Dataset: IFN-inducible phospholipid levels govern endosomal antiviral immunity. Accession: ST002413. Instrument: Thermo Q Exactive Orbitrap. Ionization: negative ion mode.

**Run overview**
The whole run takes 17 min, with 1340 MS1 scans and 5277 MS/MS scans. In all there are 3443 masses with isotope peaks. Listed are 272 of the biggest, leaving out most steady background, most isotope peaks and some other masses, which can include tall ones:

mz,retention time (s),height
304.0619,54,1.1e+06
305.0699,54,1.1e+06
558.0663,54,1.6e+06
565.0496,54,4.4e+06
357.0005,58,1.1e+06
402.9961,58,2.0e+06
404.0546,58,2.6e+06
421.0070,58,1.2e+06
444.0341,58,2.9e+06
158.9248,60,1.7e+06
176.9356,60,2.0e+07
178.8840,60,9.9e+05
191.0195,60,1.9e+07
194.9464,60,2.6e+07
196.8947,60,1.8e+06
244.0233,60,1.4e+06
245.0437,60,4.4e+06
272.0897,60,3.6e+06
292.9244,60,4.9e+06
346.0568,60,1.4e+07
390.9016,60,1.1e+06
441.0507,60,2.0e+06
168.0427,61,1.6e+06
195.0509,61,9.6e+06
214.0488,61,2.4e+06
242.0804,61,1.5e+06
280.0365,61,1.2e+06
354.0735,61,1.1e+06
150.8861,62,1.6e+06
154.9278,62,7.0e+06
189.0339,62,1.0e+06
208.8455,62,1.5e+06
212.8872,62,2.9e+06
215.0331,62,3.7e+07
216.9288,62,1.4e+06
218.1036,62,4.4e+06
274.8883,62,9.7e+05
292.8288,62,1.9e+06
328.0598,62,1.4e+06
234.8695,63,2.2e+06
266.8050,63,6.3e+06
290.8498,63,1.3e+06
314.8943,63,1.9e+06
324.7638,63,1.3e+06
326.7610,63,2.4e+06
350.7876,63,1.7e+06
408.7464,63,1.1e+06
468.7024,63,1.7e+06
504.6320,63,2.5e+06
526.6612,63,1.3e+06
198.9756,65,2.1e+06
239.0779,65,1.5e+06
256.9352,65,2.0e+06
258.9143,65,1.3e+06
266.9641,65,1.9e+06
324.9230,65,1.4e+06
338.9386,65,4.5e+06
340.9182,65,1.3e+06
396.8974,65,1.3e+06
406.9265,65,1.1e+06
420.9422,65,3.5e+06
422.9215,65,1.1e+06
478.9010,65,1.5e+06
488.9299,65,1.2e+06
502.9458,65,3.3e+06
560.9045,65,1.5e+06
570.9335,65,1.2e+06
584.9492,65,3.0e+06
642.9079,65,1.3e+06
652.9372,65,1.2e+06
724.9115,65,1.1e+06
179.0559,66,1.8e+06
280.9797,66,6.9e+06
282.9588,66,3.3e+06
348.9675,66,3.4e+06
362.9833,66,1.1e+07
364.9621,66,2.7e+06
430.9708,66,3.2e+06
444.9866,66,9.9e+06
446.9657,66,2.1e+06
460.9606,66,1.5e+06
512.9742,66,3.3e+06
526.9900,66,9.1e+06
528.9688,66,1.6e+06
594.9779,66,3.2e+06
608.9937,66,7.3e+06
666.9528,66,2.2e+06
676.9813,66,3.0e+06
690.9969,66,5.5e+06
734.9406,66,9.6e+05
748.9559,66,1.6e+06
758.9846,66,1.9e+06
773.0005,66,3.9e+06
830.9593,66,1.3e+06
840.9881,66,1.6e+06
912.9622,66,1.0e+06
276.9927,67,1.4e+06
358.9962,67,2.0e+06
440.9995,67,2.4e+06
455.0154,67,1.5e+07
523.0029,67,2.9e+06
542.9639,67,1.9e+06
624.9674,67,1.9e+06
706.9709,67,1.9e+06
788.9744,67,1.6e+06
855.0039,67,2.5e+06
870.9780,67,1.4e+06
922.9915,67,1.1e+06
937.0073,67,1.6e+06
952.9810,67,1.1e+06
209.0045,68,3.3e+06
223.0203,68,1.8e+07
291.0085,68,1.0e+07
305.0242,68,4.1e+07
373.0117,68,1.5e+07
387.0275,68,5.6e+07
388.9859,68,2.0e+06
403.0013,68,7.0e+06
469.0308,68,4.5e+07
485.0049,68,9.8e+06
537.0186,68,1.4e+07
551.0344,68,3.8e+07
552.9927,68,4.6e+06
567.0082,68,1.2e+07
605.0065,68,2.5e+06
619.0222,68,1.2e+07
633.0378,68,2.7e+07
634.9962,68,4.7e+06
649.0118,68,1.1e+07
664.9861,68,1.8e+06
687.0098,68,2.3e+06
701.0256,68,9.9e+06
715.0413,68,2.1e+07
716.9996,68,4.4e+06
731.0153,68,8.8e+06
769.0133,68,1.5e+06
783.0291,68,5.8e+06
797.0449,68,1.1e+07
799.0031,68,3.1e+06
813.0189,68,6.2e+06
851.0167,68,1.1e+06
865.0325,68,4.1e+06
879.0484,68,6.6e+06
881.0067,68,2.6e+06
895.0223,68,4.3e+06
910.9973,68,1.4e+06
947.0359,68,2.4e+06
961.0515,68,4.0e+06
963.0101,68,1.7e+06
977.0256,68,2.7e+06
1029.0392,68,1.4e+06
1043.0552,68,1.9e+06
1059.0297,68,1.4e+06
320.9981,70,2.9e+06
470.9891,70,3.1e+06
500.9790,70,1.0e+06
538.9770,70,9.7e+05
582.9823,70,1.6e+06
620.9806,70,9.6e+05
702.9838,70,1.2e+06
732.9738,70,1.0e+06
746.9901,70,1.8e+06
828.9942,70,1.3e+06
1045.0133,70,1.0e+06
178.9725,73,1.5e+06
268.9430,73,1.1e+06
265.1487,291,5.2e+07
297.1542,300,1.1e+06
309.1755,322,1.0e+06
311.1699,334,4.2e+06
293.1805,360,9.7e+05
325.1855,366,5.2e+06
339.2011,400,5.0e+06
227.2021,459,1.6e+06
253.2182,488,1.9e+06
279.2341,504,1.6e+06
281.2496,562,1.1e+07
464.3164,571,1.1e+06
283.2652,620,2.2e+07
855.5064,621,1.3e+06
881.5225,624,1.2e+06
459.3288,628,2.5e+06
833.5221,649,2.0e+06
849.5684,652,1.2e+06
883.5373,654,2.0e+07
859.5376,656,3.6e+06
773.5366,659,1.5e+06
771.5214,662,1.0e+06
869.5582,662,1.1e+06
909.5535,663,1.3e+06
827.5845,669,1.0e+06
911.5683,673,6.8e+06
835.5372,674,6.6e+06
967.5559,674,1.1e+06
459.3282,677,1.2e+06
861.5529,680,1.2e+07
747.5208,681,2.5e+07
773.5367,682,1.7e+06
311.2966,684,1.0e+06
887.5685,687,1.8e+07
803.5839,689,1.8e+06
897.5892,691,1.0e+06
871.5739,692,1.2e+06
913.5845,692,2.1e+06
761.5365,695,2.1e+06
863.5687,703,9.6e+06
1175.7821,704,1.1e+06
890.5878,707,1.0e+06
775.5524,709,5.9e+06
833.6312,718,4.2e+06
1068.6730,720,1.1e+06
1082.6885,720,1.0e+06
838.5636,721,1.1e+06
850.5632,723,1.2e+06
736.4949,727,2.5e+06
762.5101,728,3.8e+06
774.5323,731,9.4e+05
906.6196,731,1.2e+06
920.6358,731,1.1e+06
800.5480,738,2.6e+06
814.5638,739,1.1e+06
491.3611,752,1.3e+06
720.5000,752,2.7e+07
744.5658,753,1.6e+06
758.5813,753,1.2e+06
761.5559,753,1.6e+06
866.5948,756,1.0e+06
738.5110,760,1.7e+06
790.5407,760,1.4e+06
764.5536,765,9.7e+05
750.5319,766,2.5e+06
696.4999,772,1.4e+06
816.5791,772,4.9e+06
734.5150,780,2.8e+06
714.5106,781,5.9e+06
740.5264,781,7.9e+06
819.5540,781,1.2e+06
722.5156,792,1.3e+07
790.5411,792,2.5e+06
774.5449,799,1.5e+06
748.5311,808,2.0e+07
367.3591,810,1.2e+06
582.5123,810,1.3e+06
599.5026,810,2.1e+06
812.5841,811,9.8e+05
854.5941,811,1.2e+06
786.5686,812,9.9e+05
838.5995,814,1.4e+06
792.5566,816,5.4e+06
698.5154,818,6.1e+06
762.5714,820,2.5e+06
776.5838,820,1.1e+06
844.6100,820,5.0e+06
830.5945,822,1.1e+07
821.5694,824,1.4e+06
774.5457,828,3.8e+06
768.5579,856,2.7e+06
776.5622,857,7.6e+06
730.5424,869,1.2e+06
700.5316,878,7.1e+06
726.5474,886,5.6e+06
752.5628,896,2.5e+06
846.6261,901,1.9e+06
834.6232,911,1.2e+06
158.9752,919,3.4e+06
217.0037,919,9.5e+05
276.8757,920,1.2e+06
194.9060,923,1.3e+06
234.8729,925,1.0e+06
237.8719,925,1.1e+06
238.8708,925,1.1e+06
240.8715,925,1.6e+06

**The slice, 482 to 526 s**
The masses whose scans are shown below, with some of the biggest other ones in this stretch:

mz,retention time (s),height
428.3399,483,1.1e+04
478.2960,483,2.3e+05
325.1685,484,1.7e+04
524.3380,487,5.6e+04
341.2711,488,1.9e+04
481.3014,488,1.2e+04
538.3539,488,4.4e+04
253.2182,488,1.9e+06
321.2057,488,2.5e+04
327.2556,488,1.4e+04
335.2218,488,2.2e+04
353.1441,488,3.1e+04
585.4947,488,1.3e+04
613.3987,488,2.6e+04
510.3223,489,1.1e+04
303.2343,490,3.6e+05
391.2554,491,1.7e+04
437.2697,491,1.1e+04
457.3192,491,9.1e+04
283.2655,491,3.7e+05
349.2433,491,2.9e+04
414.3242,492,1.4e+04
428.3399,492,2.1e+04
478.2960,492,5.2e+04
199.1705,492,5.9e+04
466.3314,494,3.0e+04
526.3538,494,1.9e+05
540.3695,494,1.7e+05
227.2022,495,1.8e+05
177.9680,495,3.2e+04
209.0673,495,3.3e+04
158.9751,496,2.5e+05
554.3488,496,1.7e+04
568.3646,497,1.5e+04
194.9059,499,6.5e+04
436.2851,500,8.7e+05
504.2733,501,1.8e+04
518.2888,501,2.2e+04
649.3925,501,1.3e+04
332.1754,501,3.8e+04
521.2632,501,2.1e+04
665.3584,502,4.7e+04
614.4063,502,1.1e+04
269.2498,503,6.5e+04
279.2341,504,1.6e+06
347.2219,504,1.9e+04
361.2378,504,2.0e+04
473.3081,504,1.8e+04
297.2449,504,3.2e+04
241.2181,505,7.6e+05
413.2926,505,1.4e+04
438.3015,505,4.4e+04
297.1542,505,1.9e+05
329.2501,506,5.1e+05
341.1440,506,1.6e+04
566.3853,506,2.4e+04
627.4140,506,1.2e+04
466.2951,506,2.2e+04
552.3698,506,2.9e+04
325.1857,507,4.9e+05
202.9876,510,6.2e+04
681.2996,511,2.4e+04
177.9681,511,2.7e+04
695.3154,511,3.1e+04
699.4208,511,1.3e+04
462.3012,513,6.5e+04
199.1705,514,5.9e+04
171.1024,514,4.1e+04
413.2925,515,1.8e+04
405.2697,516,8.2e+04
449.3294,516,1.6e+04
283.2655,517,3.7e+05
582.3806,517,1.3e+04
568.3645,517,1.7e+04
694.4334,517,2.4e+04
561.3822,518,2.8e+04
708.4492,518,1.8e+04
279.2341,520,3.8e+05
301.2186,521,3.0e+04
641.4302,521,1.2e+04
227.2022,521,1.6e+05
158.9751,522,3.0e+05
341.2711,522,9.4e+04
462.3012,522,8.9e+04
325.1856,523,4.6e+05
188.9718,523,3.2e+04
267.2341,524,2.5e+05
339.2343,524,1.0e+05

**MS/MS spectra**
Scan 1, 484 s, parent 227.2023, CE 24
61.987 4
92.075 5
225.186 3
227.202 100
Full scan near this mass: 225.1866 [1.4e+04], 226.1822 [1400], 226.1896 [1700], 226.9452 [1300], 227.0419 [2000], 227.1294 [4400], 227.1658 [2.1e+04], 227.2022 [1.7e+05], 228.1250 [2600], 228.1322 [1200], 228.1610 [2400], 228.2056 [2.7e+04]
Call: The ion is C14H27O2-. A better scan would help confirm this.

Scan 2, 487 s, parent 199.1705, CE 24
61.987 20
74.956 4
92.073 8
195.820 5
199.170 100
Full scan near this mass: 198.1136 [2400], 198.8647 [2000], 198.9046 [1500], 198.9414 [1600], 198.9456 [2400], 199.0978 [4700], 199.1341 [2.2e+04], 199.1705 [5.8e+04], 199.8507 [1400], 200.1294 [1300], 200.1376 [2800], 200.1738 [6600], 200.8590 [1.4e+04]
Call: Tentative composition C12H23O2-. A better scan would help confirm this.

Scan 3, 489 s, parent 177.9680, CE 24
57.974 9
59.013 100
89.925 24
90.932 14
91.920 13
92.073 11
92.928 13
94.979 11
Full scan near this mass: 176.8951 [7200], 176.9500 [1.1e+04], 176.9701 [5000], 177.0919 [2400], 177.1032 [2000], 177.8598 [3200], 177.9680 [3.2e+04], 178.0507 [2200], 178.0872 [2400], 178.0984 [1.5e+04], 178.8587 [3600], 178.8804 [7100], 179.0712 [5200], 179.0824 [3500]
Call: Reads as inorganic or metal-containing ion. Estimated probability 0.80.

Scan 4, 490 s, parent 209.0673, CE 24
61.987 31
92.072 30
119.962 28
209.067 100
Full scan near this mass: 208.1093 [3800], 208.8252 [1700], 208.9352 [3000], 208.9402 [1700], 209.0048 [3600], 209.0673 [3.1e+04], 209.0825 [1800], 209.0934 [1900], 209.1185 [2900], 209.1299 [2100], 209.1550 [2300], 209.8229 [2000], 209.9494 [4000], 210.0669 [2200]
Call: Tentative composition C7H13O7-. A better scan would help confirm this.

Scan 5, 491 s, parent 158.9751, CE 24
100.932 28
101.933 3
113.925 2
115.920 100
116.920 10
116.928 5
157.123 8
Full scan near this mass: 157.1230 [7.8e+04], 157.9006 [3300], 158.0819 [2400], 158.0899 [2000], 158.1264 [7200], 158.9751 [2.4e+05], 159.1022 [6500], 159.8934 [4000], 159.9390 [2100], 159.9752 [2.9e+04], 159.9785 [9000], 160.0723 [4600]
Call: Reads as inorganic or metal-containing ion. Estimated probability 0.80.

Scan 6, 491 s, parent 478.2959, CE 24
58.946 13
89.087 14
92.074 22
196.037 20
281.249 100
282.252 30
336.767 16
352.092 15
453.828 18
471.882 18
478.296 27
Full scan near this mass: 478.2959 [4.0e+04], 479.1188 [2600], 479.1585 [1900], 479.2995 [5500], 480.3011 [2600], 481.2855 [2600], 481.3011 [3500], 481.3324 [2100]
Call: Level 3: LPE 18:1 | C23H46NO7P | [M-H]-.
Annotated peaks: 478.296 precursor; 281.249 C18H33O2- loss of C5H12NO5P

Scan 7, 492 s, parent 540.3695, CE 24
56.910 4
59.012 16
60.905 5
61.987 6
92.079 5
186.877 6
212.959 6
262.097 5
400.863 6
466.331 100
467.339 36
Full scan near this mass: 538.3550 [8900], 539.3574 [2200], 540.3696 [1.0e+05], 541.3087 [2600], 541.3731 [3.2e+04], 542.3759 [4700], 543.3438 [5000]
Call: Formula candidates: C26H55NO8P-, score 0.81. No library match.

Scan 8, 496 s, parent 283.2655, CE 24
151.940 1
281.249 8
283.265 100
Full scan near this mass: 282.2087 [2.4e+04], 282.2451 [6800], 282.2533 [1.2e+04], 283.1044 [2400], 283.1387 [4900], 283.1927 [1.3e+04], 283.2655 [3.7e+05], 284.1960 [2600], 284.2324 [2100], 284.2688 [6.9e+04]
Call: The ion is C18H35O2-. A better scan would help confirm this.

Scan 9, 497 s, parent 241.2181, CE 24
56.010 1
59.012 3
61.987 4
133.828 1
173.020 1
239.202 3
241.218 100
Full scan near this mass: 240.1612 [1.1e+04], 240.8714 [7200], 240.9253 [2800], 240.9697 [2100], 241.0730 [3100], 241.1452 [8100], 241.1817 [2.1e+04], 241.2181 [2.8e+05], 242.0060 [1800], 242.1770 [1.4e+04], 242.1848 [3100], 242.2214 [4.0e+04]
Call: Tentative composition C15H29O2-. A better scan would help confirm this.

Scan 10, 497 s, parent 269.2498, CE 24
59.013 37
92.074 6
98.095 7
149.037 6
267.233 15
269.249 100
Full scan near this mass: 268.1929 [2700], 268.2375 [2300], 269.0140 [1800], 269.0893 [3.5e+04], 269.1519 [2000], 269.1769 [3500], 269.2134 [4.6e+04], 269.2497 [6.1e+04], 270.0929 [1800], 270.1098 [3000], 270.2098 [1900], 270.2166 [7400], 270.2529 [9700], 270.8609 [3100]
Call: The ion is C17H33O2-. The spectrum may be mixed.

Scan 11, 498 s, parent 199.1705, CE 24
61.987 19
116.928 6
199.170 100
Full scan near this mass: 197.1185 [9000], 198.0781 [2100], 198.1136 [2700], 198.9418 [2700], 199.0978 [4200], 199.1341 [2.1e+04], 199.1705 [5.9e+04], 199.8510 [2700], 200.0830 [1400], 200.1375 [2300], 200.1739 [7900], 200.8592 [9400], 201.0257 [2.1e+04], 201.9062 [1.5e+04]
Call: The ion is C12H23O2-. A better scan would help confirm this.

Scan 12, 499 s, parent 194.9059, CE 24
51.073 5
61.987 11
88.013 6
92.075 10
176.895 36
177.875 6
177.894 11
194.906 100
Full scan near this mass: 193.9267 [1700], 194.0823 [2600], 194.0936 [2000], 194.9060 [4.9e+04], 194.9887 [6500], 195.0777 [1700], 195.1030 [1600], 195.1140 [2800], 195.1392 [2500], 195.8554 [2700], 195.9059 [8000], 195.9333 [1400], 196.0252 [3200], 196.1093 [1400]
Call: Reads as inorganic or metal-containing ion. Estimated probability 0.80.

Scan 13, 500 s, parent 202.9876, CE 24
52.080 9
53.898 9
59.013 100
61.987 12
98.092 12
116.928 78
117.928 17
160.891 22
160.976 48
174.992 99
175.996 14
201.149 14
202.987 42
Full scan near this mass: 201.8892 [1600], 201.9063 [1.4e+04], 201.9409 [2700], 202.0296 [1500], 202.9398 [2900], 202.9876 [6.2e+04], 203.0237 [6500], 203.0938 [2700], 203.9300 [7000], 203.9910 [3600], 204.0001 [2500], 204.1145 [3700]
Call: Losses from the precursor: CO to 174.992, C2H2O to 160.976. Formula: undetermined. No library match.

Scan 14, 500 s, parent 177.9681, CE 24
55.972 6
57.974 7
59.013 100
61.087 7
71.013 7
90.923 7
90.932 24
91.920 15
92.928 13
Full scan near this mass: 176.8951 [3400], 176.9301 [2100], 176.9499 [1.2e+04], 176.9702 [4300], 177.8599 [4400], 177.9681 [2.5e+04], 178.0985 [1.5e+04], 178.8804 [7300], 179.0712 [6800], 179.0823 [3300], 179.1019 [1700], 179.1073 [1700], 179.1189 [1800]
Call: Reads as inorganic or metal-containing ion. Estimated probability 0.80.

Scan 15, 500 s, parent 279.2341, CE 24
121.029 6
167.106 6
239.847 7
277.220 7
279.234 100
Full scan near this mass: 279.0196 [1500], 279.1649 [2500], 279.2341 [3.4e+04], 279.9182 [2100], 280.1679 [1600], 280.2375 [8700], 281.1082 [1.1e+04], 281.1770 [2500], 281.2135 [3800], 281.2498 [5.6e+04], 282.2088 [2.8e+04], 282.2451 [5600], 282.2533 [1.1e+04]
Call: The ion is C18H31O2-. A better scan would help confirm this.

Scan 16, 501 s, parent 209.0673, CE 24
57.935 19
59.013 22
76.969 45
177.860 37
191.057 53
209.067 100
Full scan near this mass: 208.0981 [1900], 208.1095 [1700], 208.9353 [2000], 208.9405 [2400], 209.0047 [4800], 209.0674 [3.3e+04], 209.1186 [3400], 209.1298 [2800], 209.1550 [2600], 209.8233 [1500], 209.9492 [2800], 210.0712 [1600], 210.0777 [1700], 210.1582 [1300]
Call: Tentative composition C7H13O7-.

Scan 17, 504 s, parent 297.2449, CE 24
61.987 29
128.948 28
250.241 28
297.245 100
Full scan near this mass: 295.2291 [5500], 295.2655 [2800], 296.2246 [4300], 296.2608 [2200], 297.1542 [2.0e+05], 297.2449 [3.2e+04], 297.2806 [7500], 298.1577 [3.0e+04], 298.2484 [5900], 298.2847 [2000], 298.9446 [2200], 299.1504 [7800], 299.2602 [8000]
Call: Tentative composition C18H33O3-. The spectrum may be mixed.

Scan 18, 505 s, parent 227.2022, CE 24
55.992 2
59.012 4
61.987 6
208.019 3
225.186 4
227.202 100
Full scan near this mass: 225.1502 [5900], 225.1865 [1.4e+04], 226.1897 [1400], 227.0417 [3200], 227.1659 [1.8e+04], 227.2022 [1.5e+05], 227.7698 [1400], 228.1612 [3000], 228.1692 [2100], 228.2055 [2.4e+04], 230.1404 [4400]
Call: Tentative composition C14H27O2-.

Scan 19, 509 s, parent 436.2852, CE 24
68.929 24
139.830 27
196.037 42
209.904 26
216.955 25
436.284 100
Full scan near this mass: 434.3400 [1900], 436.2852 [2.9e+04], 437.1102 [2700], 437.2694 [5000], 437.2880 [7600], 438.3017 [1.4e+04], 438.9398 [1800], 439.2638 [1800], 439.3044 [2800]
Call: The ion is C21H43NO6P-. A better scan would help confirm this.

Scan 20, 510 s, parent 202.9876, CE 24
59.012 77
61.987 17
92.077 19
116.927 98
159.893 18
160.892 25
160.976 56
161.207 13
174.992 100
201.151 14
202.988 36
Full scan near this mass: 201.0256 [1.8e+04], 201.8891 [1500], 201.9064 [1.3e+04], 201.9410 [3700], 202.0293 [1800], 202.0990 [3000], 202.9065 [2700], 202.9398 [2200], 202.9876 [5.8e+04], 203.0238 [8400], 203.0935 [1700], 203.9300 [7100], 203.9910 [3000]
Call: Losses from the precursor: CO to 174.992, C2H2O to 160.976. Formula: undetermined. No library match.

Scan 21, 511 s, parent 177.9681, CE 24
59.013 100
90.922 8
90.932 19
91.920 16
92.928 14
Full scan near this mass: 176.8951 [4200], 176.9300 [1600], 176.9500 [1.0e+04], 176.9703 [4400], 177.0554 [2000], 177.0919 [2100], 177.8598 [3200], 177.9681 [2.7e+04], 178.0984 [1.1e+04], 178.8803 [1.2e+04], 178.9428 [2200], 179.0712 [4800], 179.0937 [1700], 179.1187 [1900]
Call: Reads as inorganic or metal-containing ion. Estimated probability 0.80.

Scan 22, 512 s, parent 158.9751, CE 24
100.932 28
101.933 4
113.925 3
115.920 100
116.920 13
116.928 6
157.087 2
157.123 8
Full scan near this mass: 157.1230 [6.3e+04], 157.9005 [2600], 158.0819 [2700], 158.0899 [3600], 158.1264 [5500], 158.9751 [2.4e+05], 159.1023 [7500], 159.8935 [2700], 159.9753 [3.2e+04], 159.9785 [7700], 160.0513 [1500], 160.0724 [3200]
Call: Reads as inorganic or metal-containing ion. Estimated probability 0.80.

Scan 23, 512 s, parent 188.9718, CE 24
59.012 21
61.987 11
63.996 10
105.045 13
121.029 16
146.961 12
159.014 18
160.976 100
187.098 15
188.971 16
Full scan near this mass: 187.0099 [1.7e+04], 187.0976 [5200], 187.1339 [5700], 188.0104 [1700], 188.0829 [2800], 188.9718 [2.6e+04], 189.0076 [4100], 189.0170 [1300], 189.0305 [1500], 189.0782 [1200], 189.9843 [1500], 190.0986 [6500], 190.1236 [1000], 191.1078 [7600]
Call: Losses from the precursor: CO to 160.976, C2H2O to 146.961. Formula: undetermined. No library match.

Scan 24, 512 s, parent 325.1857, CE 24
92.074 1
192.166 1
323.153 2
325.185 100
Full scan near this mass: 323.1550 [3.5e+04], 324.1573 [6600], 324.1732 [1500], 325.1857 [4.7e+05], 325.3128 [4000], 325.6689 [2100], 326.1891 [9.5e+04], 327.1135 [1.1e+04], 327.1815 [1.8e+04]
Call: Tentative composition C18H29O3S-. A better scan would help confirm this.

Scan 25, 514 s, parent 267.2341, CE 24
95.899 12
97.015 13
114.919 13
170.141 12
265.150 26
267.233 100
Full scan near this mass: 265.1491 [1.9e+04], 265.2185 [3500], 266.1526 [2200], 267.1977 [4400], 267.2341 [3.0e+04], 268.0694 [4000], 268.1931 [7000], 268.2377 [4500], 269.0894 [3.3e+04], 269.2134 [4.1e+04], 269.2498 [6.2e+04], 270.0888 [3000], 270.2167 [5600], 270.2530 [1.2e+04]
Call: Tentative composition C17H31O2-.

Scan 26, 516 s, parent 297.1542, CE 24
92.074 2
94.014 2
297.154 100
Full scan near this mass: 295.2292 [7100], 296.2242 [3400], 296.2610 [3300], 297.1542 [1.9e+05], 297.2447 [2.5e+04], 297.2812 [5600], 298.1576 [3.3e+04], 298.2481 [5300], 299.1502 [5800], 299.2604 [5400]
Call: The ion is C16H25O3S-. A better scan would help confirm this.

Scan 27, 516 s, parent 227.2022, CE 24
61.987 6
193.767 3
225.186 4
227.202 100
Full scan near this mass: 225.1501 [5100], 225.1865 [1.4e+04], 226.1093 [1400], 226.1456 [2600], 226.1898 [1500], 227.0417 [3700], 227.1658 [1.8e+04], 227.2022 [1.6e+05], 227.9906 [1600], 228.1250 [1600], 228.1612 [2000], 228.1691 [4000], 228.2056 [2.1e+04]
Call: Tentative composition C14H27O2-. A better scan would help confirm this.

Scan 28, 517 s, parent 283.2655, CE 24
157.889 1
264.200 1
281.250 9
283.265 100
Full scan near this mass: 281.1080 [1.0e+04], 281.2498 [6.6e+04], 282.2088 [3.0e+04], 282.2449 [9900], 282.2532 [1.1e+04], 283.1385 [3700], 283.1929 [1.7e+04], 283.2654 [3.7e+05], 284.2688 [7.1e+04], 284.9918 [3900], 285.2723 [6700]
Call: Likely formula C18H36O2 ([M-H]-, ion C18H35O2-).

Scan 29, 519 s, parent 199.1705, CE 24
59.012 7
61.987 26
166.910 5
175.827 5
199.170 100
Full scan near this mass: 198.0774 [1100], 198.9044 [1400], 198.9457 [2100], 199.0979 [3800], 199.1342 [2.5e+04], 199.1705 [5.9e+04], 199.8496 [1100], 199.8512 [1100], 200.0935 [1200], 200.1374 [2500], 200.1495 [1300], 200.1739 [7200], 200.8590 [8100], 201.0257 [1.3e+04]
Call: Tentative composition C12H23O2-. A better scan would help confirm this.

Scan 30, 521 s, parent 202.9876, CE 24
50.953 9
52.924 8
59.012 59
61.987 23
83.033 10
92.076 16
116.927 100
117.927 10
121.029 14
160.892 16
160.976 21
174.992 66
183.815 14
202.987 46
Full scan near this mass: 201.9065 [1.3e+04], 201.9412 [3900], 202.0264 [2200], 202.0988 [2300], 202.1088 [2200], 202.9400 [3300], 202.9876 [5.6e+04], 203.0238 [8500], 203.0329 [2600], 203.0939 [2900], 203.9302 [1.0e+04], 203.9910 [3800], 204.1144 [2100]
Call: Losses from the precursor: CO to 174.992, C2H2O to 160.976. Formula: undetermined. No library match.

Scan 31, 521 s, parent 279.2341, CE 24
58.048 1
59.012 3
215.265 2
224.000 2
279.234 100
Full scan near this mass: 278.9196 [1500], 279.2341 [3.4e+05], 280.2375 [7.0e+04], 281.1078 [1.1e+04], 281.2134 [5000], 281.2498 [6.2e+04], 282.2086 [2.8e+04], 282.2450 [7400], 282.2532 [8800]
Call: The ion is C18H31O2-. A better scan would help confirm this.

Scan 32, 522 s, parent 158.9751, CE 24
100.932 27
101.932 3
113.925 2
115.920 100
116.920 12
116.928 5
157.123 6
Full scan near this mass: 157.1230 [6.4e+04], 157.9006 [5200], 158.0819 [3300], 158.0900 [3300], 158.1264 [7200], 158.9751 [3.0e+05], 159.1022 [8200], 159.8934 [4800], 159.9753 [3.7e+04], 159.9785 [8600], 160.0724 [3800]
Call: Reads as inorganic or metal-containing ion. Estimated probability 0.80.

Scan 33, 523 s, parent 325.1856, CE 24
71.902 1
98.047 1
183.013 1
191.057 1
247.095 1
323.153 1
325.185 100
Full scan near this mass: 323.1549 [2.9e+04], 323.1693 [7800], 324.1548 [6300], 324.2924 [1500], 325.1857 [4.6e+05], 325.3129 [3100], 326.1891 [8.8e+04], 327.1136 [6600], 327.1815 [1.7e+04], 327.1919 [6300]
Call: Tentative composition C18H29O3S-. A better scan would help confirm this.

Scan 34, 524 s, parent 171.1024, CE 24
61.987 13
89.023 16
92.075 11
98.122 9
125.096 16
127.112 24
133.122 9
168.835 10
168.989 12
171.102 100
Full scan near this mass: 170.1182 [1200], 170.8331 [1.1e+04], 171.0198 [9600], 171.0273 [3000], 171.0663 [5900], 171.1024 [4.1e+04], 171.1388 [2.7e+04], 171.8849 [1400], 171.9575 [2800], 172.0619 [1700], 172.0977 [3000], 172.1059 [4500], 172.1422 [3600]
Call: Tentative composition C9H15O3-. The spectrum may be mixed.

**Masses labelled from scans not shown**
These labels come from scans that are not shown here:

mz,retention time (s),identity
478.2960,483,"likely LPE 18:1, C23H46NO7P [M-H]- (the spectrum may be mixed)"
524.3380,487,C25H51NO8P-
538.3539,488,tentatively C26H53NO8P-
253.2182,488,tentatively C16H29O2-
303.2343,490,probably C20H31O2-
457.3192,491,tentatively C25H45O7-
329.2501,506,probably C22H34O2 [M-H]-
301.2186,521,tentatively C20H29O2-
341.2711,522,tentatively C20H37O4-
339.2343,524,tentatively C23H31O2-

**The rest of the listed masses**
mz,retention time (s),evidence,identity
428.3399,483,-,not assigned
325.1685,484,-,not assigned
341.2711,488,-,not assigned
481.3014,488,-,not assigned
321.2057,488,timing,probably [M-H+HCOONa]- of the molecule that gives 253.2182 (tentatively C16H30O2)
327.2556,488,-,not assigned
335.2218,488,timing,probably [M-H+CH3COONa]- of the molecule that gives 253.2182 (tentatively C16H30O2)
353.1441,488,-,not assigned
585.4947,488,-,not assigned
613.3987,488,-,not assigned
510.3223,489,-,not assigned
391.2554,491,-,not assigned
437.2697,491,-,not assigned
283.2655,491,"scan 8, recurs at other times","probably C18H35O2- (perhaps background, or a peak's tail)"
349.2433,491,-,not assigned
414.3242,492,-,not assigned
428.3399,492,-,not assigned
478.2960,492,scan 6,"LPE 18:1, C23H46NO7P [M-H]-"
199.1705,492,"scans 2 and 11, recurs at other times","tentatively C12H23O2- (perhaps background, or a peak's tail)"
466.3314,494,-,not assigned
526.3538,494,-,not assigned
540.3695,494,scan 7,not assigned
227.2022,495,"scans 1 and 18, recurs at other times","probably C14H27O2- (perhaps background, or a peak's tail)"
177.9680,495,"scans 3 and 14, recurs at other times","probably an inorganic or metal-containing ion (perhaps background, or a peak's tail)"
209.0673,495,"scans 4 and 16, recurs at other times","tentatively C7H13O7- (perhaps background, or a peak's tail)"
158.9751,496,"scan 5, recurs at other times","probably an inorganic or metal-containing ion (perhaps background, or a peak's tail)"
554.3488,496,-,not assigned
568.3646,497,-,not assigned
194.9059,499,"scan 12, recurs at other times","probably an inorganic or metal-containing ion (perhaps background, or a peak's tail)"
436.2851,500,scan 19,"probably C21H43NO6P-, which with 504.2733 and 518.2888 fits [M-H]- of C21H44NO6P"
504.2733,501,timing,probably [M-H+HCOONa]- of the molecule that gives 436.2851 (C21H44NO6P)
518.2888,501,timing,probably [M-H+CH3COONa]- of the molecule that gives 436.2851 (C21H44NO6P)
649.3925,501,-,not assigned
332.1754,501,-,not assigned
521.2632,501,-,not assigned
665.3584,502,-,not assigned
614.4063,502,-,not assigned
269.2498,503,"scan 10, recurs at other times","probably C17H33O2- (the spectrum may be mixed) (perhaps background, or a peak's tail)"
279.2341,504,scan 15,"probably C18H31O2-, which with 347.2219 and 361.2378 fits [M-H]- of C18H32O2"
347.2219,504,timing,probably [M-H+HCOONa]- of the molecule that gives 279.2341 (C18H32O2)
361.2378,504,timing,probably [M-H+CH3COONa]- of the molecule that gives 279.2341 (C18H32O2)
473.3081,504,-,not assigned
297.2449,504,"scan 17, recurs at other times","tentatively C18H33O3- (the spectrum may be mixed) (perhaps background, or a peak's tail)"
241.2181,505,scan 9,tentatively C15H29O2-
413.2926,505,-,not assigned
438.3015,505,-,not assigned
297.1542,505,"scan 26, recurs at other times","probably C16H25O3S- (perhaps background, or a peak's tail)"
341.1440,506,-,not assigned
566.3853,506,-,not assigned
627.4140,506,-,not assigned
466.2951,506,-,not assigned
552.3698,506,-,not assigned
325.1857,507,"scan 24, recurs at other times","tentatively C18H29O3S- (perhaps background, or a peak's tail)"
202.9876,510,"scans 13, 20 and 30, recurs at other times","not assigned (perhaps background, or a peak's tail)"
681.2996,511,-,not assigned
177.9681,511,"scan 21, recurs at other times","probably an inorganic or metal-containing ion (perhaps background, or a peak's tail)"
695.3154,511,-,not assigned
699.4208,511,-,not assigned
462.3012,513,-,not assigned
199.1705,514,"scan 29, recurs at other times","tentatively C12H23O2- (perhaps background, or a peak's tail)"
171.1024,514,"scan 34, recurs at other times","tentatively C9H15O3- (the spectrum may be mixed) (perhaps background, or a peak's tail)"
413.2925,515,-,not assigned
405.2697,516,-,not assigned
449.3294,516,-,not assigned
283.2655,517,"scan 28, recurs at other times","probably C18H36O2 [M-H]- (perhaps background, or a peak's tail)"
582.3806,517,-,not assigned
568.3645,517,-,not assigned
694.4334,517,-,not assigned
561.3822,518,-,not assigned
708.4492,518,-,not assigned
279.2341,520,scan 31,probably C18H31O2-
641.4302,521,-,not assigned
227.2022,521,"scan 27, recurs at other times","tentatively C14H27O2- (perhaps background, or a peak's tail)"
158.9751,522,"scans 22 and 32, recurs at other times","probably an inorganic or metal-containing ion (perhaps background, or a peak's tail)"
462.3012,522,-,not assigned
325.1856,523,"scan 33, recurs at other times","tentatively C18H29O3S- (perhaps background, or a peak's tail)"
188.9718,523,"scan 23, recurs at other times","not assigned (perhaps background, or a peak's tail)"
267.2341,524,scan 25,tentatively C17H31O2-

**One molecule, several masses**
- At 488 s, 3 masses probably come from one molecule, C16H30O2: 253.2182 [M-H]-, 321.2057 [M-H+HCOONa]- and 335.2218 [M-H+CH3COONa]-.
- At 500 s, 3 masses probably come from one molecule, C21H44NO6P: 436.2851 [M-H]-, 504.2733 [M-H+HCOONa]- and 518.2888 [M-H+CH3COONa]-.
- At 504 s, 3 masses probably come from one molecule, C18H32O2: 279.2341 [M-H]-, 347.2219 [M-H+HCOONa]- and 361.2378 [M-H+CH3COONa]-.